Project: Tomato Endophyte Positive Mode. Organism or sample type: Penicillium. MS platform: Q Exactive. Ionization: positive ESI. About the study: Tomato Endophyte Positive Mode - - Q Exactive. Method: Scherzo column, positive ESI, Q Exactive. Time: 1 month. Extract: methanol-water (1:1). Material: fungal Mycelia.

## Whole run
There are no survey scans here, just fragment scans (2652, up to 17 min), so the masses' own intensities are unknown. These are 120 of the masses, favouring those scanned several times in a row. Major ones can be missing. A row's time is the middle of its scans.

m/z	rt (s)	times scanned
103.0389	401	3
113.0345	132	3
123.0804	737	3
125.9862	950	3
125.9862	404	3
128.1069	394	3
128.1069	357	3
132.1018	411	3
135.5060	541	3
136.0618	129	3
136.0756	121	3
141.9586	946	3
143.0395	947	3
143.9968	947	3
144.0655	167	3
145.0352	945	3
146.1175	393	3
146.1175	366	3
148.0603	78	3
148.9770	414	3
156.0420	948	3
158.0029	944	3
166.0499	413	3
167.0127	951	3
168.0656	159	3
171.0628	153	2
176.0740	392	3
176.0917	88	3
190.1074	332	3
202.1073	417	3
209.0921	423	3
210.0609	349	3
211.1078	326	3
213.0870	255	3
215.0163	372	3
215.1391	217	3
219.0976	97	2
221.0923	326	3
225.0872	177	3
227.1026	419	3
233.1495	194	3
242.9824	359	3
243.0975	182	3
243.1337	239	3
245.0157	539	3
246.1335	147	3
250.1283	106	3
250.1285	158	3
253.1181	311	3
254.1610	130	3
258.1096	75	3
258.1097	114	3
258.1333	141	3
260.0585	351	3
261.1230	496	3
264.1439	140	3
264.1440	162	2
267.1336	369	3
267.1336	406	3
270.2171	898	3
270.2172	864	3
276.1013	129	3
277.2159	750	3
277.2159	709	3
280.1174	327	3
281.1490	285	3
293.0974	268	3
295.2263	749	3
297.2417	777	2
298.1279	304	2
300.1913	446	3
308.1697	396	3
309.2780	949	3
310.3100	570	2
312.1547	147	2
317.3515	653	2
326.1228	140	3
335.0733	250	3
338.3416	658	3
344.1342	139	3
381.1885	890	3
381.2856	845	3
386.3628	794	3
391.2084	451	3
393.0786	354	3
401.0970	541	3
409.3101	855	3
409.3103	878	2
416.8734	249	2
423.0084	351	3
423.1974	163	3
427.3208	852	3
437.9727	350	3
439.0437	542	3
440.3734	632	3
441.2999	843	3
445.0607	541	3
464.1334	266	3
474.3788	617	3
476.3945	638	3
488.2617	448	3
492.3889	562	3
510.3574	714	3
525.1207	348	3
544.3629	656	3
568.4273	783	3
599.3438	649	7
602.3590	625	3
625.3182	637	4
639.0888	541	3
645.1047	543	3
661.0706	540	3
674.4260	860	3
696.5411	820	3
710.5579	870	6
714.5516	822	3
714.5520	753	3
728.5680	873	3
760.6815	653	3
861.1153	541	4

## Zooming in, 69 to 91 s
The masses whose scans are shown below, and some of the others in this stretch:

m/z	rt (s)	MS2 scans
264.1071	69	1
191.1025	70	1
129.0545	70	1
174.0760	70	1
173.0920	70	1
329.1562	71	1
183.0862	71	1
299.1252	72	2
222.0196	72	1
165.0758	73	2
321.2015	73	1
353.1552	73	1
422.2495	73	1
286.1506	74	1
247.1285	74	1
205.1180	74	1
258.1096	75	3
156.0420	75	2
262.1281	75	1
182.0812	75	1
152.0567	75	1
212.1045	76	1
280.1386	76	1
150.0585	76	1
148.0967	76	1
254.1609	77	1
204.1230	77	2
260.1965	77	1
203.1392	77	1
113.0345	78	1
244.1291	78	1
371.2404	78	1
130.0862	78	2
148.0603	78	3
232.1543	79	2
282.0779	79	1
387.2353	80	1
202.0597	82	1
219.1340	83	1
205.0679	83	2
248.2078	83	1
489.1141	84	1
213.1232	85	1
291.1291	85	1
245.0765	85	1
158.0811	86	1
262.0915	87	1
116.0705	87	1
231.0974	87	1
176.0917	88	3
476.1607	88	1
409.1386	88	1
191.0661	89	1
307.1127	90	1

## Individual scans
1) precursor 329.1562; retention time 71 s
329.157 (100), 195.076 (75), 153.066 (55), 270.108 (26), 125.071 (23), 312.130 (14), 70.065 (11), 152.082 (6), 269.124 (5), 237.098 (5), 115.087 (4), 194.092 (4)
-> Likely formula C12H20N6O5 ([M+H]+, ion C12H21N6O5+). (p = 0.76).
Ranked candidates for C12H20N6O5 [M+H]+:
- NC(N)=NCCCC1NC(=O)C(CC(=O)NCC(=O)O)NC1=O (in silico), p=14%
- something else, p=86%
Fragment ions:
- m/z 70.065 C4H8N+
- m/z 115.087 C5H11N2O+
- m/z 125.071 C6H9N2O+
- m/z 152.082 C7H10N3O+
- m/z 153.066 C7H9N2O2+
- m/z 194.092 C9H12N3O2+
- m/z 195.076 C9H11N2O3+
- m/z 237.098 C10H13N4O3+ loss of C2H8N2O2
- m/z 269.124 C11H17N4O4+ loss of CH4N2O
- m/z 270.108 C11H16N3O5+ loss of CH5N3
- m/z 312.130 C12H18N5O5+ loss of NH3
- m/z 329.157 precursor

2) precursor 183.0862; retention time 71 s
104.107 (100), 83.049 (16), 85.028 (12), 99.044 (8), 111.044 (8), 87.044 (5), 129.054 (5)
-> [M+H]+ of C6H14O6; probably Mannitol, OCC(O)C(O)C(O)C(O)CO or a near isomer. Some main peaks are unassigned, so the spectrum may be mixed.

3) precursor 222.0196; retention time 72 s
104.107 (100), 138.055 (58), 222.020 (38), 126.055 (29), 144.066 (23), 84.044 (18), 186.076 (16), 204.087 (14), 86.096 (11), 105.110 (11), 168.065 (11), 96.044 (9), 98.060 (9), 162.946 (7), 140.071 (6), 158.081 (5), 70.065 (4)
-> Best ion formula, uncertain: C5H13KNO4S+. A better scan would help confirm this. Some main peaks are unassigned, so the spectrum may be mixed.

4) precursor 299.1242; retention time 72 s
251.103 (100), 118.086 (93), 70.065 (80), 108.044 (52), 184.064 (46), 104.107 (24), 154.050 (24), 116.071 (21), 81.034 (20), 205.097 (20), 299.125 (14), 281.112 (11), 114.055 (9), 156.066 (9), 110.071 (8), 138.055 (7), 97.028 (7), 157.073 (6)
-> Best ion formula, uncertain: C13H19N2O6+. (p = 0.54).
Fragment ions:
- m/z 70.065 C4H8N+
- m/z 81.034 C5H5O+
- m/z 97.028 C5H5O2+
- m/z 104.107 C5H14NO+
- m/z 108.044 C6H6NO+
- m/z 114.055 C5H8NO2+
- m/z 116.071 C5H10NO2+
- m/z 118.086 C5H12NO2+
- m/z 138.055 C7H8NO2+
- m/z 154.050 C7H8NO3+
- m/z 156.066 C7H10NO3+
- m/z 184.064 C11H8N2O+•
- m/z 205.097 C11H13N2O2+ loss of C2H6O4
- m/z 251.103 C12H15N2O4+ loss of CH4O2
- m/z 281.112 C13H17N2O5+ loss of H2O
- m/z 299.125 precursor

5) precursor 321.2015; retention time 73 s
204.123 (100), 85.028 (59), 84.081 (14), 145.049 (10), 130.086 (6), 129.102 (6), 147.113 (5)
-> Best ion formula, uncertain: C14H29N2O6+. (p = 0.67).
Fragment ions:
- m/z 84.081 C5H10N+
- m/z 85.028 C4H5O2+
- m/z 129.102 C6H13N2O+
- m/z 130.086 C6H12NO2+
- m/z 145.049 C6H9O4+
- m/z 147.113 C6H15N2O2+
- m/z 204.123 C9H18NO4+

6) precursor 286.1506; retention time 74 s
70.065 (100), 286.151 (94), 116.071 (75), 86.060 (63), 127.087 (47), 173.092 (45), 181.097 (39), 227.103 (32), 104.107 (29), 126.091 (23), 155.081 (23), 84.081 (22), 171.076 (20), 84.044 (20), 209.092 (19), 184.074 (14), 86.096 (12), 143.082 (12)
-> Likely formula C11H19N5O4 ([M+H]+, ion C11H20N5O4+). (p = 0.83).
Fragment ions:
- m/z 70.065 C4H8N+
- m/z 84.044 C4H6NO+
- m/z 84.081 C5H10N+
- m/z 86.060 C4H8NO+
- m/z 86.096 C5H12N+
- m/z 104.107 C5H14NO+
- m/z 116.071 C5H10NO2+
- m/z 126.091 C7H12NO+
- m/z 127.087 C6H11N2O+
- m/z 143.082 C6H11N2O2+
- m/z 155.081 C7H11N2O2+
- m/z 171.076 C7H11N2O3+
- m/z 173.092 C7H13N2O3+
- m/z 181.097 C9H13N2O2+
- m/z 209.092 C10H13N2O3+ loss of CH7N3O
- m/z 227.103 C10H15N2O4+ loss of CH5N3
- m/z 286.151 precursor

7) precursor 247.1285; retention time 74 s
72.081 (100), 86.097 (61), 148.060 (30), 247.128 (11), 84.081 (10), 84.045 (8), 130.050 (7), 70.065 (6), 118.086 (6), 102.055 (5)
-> Tentatively Val-Glu, CC(C)C(N)C(=O)NC(CCC(=O)O)C(=O)O or a related isomer (C10H18N2O5, [M+H]+). (p = 0.63). Likely class: Carboxylic acids and derivatives.
Fragment ions:
- m/z 70.065 C4H8N+
- m/z 72.081 C4H10N+
- m/z 84.045 C4H6NO+
- m/z 84.081 C5H10N+
- m/z 86.097 C5H12N+
- m/z 102.055 C4H8NO2+
- m/z 118.086 C5H12NO2+
- m/z 130.050 C5H8NO3+
- m/z 148.060 C5H10NO4+ loss of C5H9NO
- m/z 247.128 precursor

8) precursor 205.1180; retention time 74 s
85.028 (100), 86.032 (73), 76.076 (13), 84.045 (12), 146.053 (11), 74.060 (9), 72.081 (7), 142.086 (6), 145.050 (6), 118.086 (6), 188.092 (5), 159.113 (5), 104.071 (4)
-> Best ion formula, uncertain: C8H17N2O4+. (p = 0.90).
Fragment ions:
- m/z 72.081 C4H10N+
- m/z 74.060 C3H8NO+
- m/z 76.076 C3H10NO+
- m/z 84.045 C4H6NO+
- m/z 85.028 C4H5O2+
- m/z 104.071 C4H10NO2+
- m/z 118.086 C5H12NO2+ loss of C3H5NO2
- m/z 142.086 C7H12NO2+ loss of CH5NO2
- m/z 145.050 C6H9O4+ loss of C2H8N2
- m/z 159.113 C7H15N2O2+ loss of CH2O2
- m/z 188.092 C8H14NO4+ loss of NH3

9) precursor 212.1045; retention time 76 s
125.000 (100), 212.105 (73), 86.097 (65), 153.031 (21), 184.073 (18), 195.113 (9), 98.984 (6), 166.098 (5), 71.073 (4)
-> [M]+ of C7H19NO4P, probably 2-[ethoxy(hydroxy)phosphoryl]oxyethyl-trimethylazanium, CCOP(=O)(O)OCC[N+](C)(C)C. (p = 0.77).
Ranked candidates for C7H19NO4P [M]+:
- 2-[ethoxy(hydroxy)phosphoryl]oxyethyl-trimethylazanium, CCOP(=O)(O)OCC[N+](C)(C)C, p=77%
- something else, p=23%
Fragment ions:
- m/z 86.097 C5H12N+
- m/z 98.984 H4O4P+
- m/z 125.000 C2H6O4P+ loss of C5H13N
- m/z 153.031 C4H10O4P+ (*CCOP(=O)(O)OCC)
- m/z 184.073 C5H15NO4P+ phosphocholine head group
- m/z 212.105 precursor

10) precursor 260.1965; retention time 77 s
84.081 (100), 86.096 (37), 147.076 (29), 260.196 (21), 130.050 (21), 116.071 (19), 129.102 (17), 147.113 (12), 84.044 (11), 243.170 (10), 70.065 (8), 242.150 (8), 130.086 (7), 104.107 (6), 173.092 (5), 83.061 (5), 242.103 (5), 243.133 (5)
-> Likely formula C12H25N3O3 ([M+H]+, ion C12H26N3O3+). (p = 0.97). Likely class: Carboxylic acids and derivatives.
Ranked candidates for C12H25N3O3 [M+H]+:
- Lysyl-Isoleucine, CCC(C)C(NC(=O)C(N)CCCCN)C(=O)O, p=9%
- isoleucyl-lysine, CCC(C)C(N)C(=O)NC(CCCCN)C(=O)O, p=5%
- H-Lys-Leu-OH, CC(C)CC(NC(=O)C(N)CCCCN)C(=O)O, p=5%
- 6-amino-2-(2-aminohexanoylamino)hexanoic acid, CCCCC(N)C(=O)NC(CCCCN)C(=O)O, p=3%
- something else, p=78%
Fragment ions:
- m/z 70.065 C4H8N+
- m/z 83.061 C4H7N2+
- m/z 84.044 C4H6NO+
- m/z 84.081 C5H10N+
- m/z 86.096 C5H12N+
- m/z 104.107 C5H14NO+
- m/z 116.071 C5H10NO2+
- m/z 129.102 C6H13N2O+
- m/z 130.050 C5H8NO3+
- m/z 130.086 C6H12NO2+
- m/z 147.076 C5H11N2O3+
- m/z 147.113 C6H15N2O2+
- m/z 173.092 C7H13N2O3+ loss of C5H13N
- m/z 243.170 C12H23N2O3+ loss of NH3
- m/z 260.196 precursor

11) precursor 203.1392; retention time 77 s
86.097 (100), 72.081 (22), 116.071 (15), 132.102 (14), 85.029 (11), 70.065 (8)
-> Likely formula C9H18N2O3 ([M+H]+, ion C9H19N2O3+). (p = 0.96).
Ranked candidates for C9H18N2O3 [M+H]+:
- Ala-Ile, CCC(C)C(NC(=O)C(C)N)C(=O)O, p=13%
- Ala-Leu, CC(C)CC(NC(=O)C(C)N)C(=O)O, p=4%
- something else, p=83%
Fragment ions:
- m/z 70.065 C4H8N+
- m/z 72.081 C4H10N+
- m/z 85.029 C4H5O2+
- m/z 86.097 C5H12N+
- m/z 116.071 C5H10NO2+ loss of C4H9NO
- m/z 132.102 C6H14NO2+ loss of C3H5NO

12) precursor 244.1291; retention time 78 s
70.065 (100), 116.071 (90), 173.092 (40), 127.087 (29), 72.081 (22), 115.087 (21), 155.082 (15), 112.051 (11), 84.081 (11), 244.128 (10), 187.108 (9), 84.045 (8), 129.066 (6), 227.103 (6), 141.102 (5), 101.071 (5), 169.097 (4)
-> Likely formula C10H17N3O4 ([M+H]+, ion C10H18N3O4+). (p = 0.98).
Ranked candidates for C10H17N3O4 [M+H]+:
- alanylglycyl-proline, CC(N)C(=O)NCC(=O)N1CCCC1C(=O)O, p=45%
- CC(N)C(=O)NCC(=O)OC(=O)C1CCCN1, p=3%
- CC(N)C(=O)N(CC(=O)O)C(=O)C1CCCN1, p=3%
- something else, p=49%
Fragment ions:
- m/z 70.065 C4H8N+
- m/z 72.081 C4H10N+
- m/z 84.045 C4H6NO+
- m/z 84.081 C5H10N+
- m/z 101.071 C4H9N2O+
- m/z 112.051 C4H6N3O+
- m/z 115.087 C5H11N2O+
- m/z 116.071 C5H10NO2+
- m/z 127.087 C6H11N2O+
- m/z 129.066 C5H9N2O2+
- m/z 141.102 C7H13N2O+
- m/z 155.082 C7H11N2O2+ loss of C3H7NO2
- m/z 169.097 C8H13N2O2+ loss of C2H5NO2
- m/z 173.092 C7H13N2O3+ loss of C3H5NO
- m/z 187.108 C8H15N2O3+ loss of C2H3NO
- m/z 227.103 C10H15N2O4+ loss of NH3
- m/z 244.128 precursor

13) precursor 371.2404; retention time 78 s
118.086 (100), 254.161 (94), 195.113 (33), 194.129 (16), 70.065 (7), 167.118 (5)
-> Small ions: 167.118 C9H15N2O+, 118.086 C5H12NO2+, 70.065 C4H8N+. Candidate ion formulas, none certain: C16H31N6O4+ 0.33. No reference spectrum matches.

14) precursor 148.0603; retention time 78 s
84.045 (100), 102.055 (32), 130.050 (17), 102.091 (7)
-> Composition C5H10NO4+; not identified further. (p = 1.00).
Fragment ions:
- m/z 84.045 C4H6NO+ loss of CH2O2 + H2O
- m/z 102.055 C4H8NO2+ loss of CH2O2
- m/z 130.050 C5H8NO3+ loss of H2O

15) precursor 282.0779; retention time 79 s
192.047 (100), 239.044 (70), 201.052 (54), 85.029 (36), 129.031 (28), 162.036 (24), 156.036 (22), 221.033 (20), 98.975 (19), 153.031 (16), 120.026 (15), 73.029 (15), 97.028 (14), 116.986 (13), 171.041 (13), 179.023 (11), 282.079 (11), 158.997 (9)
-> Precursor loses C6H10O5 to 120.026. Small ions: 97.028 C5H5O2+, 85.029 C4H5O2+, 73.029 C3H5O2+. Formula: undetermined. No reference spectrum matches.

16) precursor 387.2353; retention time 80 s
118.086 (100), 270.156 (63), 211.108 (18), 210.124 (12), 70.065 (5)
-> Small ions: 118.086 C5H12NO2+, 70.065 C4H8N+. Formula: undetermined. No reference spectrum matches.

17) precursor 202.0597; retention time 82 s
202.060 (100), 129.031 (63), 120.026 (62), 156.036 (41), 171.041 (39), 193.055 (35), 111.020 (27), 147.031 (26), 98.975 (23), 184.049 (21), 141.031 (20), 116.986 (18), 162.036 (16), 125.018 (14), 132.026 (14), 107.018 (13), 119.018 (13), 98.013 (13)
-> Precursor loses H2O to 184.049. Formula: undetermined. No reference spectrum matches.

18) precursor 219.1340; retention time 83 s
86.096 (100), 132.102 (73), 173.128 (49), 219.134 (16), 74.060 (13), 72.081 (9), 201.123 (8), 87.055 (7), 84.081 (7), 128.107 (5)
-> Level 3: C9H18N2O4 | [M+H]+ | Serylleucine or isomer | C(N)(CO)C(=O)NC(CC(C)C)C(=O)O.
Fragment ions:
- m/z 86.096 C5H12N+
- m/z 87.055 C3H7N2O+
- m/z 132.102 C6H14NO2+ loss of C3H5NO2
- m/z 173.128 C8H17N2O2+ loss of CH2O2
- m/z 201.123 C9H17N2O3+ loss of H2O
- m/z 219.134 precursor

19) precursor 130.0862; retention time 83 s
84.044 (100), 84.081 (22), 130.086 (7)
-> Likely formula C6H11NO2 ([M+H]+, ion C6H12NO2+). (p = 0.93).
Fragment ions:
- m/z 84.044 C4H6NO+ loss of C2H6O
- m/z 84.081 C5H10N+ loss of CH2O2
- m/z 130.086 precursor

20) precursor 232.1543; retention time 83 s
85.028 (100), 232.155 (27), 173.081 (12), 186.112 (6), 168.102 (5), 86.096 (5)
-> acylcarnitine; CAR 4:0; C11H21NO4; [M+H]+.
Fragment ions:
- m/z 85.028 C4H5O2+
- m/z 86.096 C5H12N+
- m/z 168.102 C9H14NO2+
- m/z 173.081 C8H13O4+ loss of C3H9N
- m/z 186.112 C9H16NO3+ loss of C2H6O
- m/z 232.155 precursor

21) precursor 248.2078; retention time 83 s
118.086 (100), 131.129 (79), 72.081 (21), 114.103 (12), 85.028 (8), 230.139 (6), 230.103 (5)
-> Small ions: 131.129 C5H15N4+, 114.103 C5H12N3+. Candidate ion formulas, none certain: C10H26N5O2+ 0.22. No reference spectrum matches.

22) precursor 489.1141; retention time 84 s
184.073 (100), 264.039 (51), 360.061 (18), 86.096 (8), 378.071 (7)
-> Neutral formula C14H26N4O11P2 ([M+H]+); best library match Citicoline, SMILES C[N+](C)(C)CCOP(=O)(O)OP(=O)([O-])OCC1OC(n2ccc(=N)nc2O)C(O)C1O.
Fragment ions:
- m/z 86.096 C5H12N+
- m/z 184.073 C5H15NO4P+ phosphocholine head group

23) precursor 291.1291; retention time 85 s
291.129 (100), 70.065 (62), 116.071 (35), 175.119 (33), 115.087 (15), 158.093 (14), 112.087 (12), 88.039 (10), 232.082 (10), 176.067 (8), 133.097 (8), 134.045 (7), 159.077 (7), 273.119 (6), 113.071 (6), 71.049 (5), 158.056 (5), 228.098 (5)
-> Likely formula C10H18N4O6 ([M+H]+, ion C10H19N4O6+). (p = 0.99). Likely class: Carboxylic acids and derivatives.
Ranked candidates for C10H18N4O6 [M+H]+:
- N=C(N)NCCCC(NC(=O)CC(O)C(=O)O)C(=O)O, p=12%
- Argininosuccinic acid, N=C(NCCCC(N)C(=O)O)NC(CC(=O)O)C(=O)O, p=6%
- something else, p=82%
Fragment ions:
- m/z 70.065 C4H8N+
- m/z 71.049 C4H7O+
- m/z 88.039 C3H6NO2+
- m/z 112.087 C5H10N3+
- m/z 113.071 C5H9N2O+
- m/z 115.087 C5H11N2O+
- m/z 116.071 C5H10NO2+
- m/z 133.097 C5H13N2O2+
- m/z 134.045 C4H8NO4+
- m/z 158.056 C5H8N3O3+
- m/z 158.093 C6H12N3O2+
- m/z 159.077 C6H11N2O3+
- m/z 175.119 C6H15N4O2+
- m/z 176.067 C5H10N3O4+
- m/z 228.098 C9H14N3O4+ loss of CH5NO2
- m/z 232.082 C9H14NO6+ loss of CH5N3
- m/z 273.119 C10H17N4O5+ loss of H2O
- m/z 291.129 precursor

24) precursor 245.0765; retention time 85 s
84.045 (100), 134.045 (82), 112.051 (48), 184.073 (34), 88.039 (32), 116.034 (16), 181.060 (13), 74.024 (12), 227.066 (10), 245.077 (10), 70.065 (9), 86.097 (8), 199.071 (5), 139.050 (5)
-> Precursor loses H2O to 227.066, CH2O2 + H2O to 181.060, C5H7NO3 to 116.034. Small ions: 116.034 C4H6NO3+, 112.051 C4H6N3O+, 88.039 C3H6NO2+, 86.097 C5H12N+, 84.045 C4H6NO+, 74.024 C2H4NO2+, 70.065 C4H8N+. Often a marker: 84.045 (glutamate or glutamine fragment); isomers are possible. Formula: undetermined. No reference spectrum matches.

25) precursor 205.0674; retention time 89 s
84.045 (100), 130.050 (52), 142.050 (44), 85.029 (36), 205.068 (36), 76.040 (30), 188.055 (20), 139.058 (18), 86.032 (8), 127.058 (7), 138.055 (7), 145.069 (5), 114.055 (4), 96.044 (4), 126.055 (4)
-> Best ion formula, uncertain: C6H14NaO6+. A better scan would help confirm this. Some main peaks are unassigned, so the spectrum may be mixed.

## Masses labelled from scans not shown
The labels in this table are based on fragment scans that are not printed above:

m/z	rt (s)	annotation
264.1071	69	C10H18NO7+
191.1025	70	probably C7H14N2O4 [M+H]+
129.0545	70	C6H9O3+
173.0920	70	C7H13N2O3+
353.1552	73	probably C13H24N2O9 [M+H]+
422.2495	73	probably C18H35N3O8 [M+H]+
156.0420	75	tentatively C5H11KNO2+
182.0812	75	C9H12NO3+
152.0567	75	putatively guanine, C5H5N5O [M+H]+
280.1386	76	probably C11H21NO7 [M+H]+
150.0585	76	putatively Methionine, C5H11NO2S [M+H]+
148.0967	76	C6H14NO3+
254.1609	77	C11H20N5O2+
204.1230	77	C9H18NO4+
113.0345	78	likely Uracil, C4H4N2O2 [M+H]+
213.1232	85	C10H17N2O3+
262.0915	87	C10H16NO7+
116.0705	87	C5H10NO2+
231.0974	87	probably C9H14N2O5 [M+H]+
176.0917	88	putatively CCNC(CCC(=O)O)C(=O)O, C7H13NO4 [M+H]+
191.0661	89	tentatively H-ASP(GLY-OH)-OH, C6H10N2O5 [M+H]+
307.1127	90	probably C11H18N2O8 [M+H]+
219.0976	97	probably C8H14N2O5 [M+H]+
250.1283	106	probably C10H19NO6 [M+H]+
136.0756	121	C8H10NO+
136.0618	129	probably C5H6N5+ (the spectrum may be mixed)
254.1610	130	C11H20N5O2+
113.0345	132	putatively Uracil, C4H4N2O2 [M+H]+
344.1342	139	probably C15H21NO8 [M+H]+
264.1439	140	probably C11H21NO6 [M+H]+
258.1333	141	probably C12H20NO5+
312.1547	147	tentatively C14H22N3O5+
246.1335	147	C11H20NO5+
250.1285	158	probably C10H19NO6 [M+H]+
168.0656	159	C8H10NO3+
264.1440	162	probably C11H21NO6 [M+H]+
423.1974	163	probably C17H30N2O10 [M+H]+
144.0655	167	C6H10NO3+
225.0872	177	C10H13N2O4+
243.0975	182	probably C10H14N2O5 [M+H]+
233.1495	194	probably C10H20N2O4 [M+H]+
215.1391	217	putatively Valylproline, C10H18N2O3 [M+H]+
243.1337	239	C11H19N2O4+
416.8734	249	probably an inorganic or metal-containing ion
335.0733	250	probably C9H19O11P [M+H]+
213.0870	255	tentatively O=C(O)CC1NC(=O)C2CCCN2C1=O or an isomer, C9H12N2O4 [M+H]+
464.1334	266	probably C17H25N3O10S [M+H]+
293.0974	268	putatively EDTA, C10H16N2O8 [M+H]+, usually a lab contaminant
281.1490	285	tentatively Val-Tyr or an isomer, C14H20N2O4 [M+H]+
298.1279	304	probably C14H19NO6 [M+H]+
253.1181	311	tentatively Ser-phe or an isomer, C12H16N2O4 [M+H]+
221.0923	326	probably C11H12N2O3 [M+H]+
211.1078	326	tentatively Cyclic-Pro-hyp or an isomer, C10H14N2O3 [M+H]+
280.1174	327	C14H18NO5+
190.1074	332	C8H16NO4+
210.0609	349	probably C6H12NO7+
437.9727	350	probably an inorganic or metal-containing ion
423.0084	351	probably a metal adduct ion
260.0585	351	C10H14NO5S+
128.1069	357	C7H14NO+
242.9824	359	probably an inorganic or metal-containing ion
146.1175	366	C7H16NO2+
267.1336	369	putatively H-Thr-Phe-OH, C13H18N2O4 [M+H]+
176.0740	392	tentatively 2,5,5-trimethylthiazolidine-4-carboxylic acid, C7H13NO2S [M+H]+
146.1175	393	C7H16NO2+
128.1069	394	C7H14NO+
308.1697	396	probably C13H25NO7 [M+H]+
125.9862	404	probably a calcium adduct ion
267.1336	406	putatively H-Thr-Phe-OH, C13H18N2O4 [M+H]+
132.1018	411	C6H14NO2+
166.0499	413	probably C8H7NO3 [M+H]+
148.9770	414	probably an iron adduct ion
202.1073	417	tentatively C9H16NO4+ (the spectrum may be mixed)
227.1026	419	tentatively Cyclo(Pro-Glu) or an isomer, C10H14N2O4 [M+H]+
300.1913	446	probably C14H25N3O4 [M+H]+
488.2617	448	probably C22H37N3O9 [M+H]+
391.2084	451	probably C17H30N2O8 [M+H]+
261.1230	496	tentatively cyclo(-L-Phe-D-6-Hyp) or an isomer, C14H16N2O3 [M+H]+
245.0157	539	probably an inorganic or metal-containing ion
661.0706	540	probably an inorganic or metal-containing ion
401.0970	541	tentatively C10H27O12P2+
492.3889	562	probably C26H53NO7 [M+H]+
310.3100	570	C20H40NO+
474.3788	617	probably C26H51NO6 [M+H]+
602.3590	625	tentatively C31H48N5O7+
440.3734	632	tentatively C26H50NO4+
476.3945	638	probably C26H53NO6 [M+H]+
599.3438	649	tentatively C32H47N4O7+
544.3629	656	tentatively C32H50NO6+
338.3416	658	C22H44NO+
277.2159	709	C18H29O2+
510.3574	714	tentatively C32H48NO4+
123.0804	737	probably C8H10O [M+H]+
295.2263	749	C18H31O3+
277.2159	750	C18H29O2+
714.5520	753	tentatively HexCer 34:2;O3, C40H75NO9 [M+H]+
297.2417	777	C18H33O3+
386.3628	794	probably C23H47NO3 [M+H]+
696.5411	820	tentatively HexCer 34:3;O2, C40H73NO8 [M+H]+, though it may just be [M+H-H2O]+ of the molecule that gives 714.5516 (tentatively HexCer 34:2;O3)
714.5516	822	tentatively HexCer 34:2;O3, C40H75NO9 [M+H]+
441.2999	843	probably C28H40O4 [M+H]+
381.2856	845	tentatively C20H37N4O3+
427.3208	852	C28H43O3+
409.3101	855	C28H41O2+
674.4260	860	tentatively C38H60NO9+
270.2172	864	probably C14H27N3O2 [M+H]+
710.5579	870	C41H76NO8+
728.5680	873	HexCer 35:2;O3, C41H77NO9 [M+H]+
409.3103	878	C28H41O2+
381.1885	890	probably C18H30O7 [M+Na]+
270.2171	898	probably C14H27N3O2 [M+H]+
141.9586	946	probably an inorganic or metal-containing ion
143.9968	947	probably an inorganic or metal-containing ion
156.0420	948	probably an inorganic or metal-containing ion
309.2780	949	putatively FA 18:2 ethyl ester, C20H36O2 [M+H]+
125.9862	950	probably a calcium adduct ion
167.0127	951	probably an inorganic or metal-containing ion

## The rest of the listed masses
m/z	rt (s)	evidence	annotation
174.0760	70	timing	probably [M+H-NH3]+ of the molecule that gives 191.1025 (C7H14N2O4)
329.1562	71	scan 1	probably C12H20N6O5 [M+H]+
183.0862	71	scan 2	likely Mannitol or an isomer, C6H14O6 [M+H]+ (the spectrum may be mixed)
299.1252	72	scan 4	tentatively C13H19N2O6+
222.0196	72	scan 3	tentatively C5H13KNO4S+ (the spectrum may be mixed)
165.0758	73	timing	probably [M+H-H2O]+ of the molecule that gives 183.0862 (likely Mannitol or an isomer)
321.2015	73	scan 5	tentatively C14H29N2O6+
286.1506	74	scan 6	probably C11H19N5O4 [M+H]+
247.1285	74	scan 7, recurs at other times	tentatively Val-Glu or an isomer, C10H18N2O5 [M+H]+ (perhaps background, or a peak's tail)
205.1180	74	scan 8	tentatively C8H17N2O4+
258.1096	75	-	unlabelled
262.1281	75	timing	probably [M+H-H2O]+ of the molecule that gives 280.1386 (C11H21NO7)
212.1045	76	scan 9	likely 2-[ethoxy(hydroxy)phosphoryl]oxyethyl-trimethylazanium, C7H19NO4P [M]+
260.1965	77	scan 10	probably C12H25N3O3 [M+H]+
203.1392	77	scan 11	probably C9H18N2O3 [M+H]+
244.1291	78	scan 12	probably C10H17N3O4 [M+H]+
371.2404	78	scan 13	unlabelled
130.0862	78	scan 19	probably C6H11NO2 [M+H]+
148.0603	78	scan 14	C5H10NO4+
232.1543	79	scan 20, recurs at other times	CAR 4:0, C11H21NO4 [M+H]+ (perhaps background, or a peak's tail)
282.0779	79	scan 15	unlabelled
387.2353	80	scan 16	unlabelled
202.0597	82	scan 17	unlabelled
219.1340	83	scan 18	tentatively Serylleucine or an isomer, C9H18N2O4 [M+H]+
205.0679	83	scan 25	tentatively C6H14NaO6+ (the spectrum may be mixed)
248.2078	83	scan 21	unlabelled
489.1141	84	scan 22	putatively Citicoline, C14H26N4O11P2 [M+H]+
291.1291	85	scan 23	probably C10H18N4O6 [M+H]+
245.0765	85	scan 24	unlabelled
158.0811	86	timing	probably [M+H-H2O]+ of the molecule that gives 176.0917 (putatively CCNC(CCC(=O)O)C(=O)O)
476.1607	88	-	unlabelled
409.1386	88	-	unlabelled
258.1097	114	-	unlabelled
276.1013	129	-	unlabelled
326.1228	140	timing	probably [M+H-H2O]+ of the molecule that gives 344.1342 (C15H21NO8)
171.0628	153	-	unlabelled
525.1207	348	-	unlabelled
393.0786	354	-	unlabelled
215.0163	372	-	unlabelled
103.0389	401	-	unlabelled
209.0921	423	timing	probably [M+H-H2O]+ of the molecule that gives 227.1026 (tentatively Cyclo(Pro-Glu) or an isomer)
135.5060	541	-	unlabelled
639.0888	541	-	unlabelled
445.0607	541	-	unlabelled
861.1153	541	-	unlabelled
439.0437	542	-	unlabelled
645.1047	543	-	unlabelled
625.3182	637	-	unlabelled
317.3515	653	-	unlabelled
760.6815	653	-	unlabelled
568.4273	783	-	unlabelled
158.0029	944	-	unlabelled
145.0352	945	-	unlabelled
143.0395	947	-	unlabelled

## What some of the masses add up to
- At 70 s, 2 masses probably come from one molecule, C7H14N2O4: 191.1025 [M+H]+ and 174.0760 [M+H-NH3]+.
- At 71 s, 2 masses probably come from one molecule, likely Mannitol or an isomer (C6H14O6): 183.0862 [M+H]+ and 165.0758 [M+H-H2O]+.
- At 76 s, 2 masses probably come from one molecule, C11H21NO7: 280.1386 [M+H]+ and 262.1281 [M+H-H2O]+.
- At 88 s, 2 masses probably come from one molecule, putatively CCNC(CCC(=O)O)C(=O)O (C7H13NO4): 176.0917 [M+H]+ and 158.0811 [M+H-H2O]+.
- At 139 s, 2 masses probably come from one molecule, C15H21NO8: 344.1342 [M+H]+ and 326.1228 [M+H-H2O]+.
- At 419 s, 2 masses probably come from one molecule, tentatively Cyclo(Pro-Glu) or an isomer (C10H14N2O4): 227.1026 [M+H]+ and 209.0921 [M+H-H2O]+.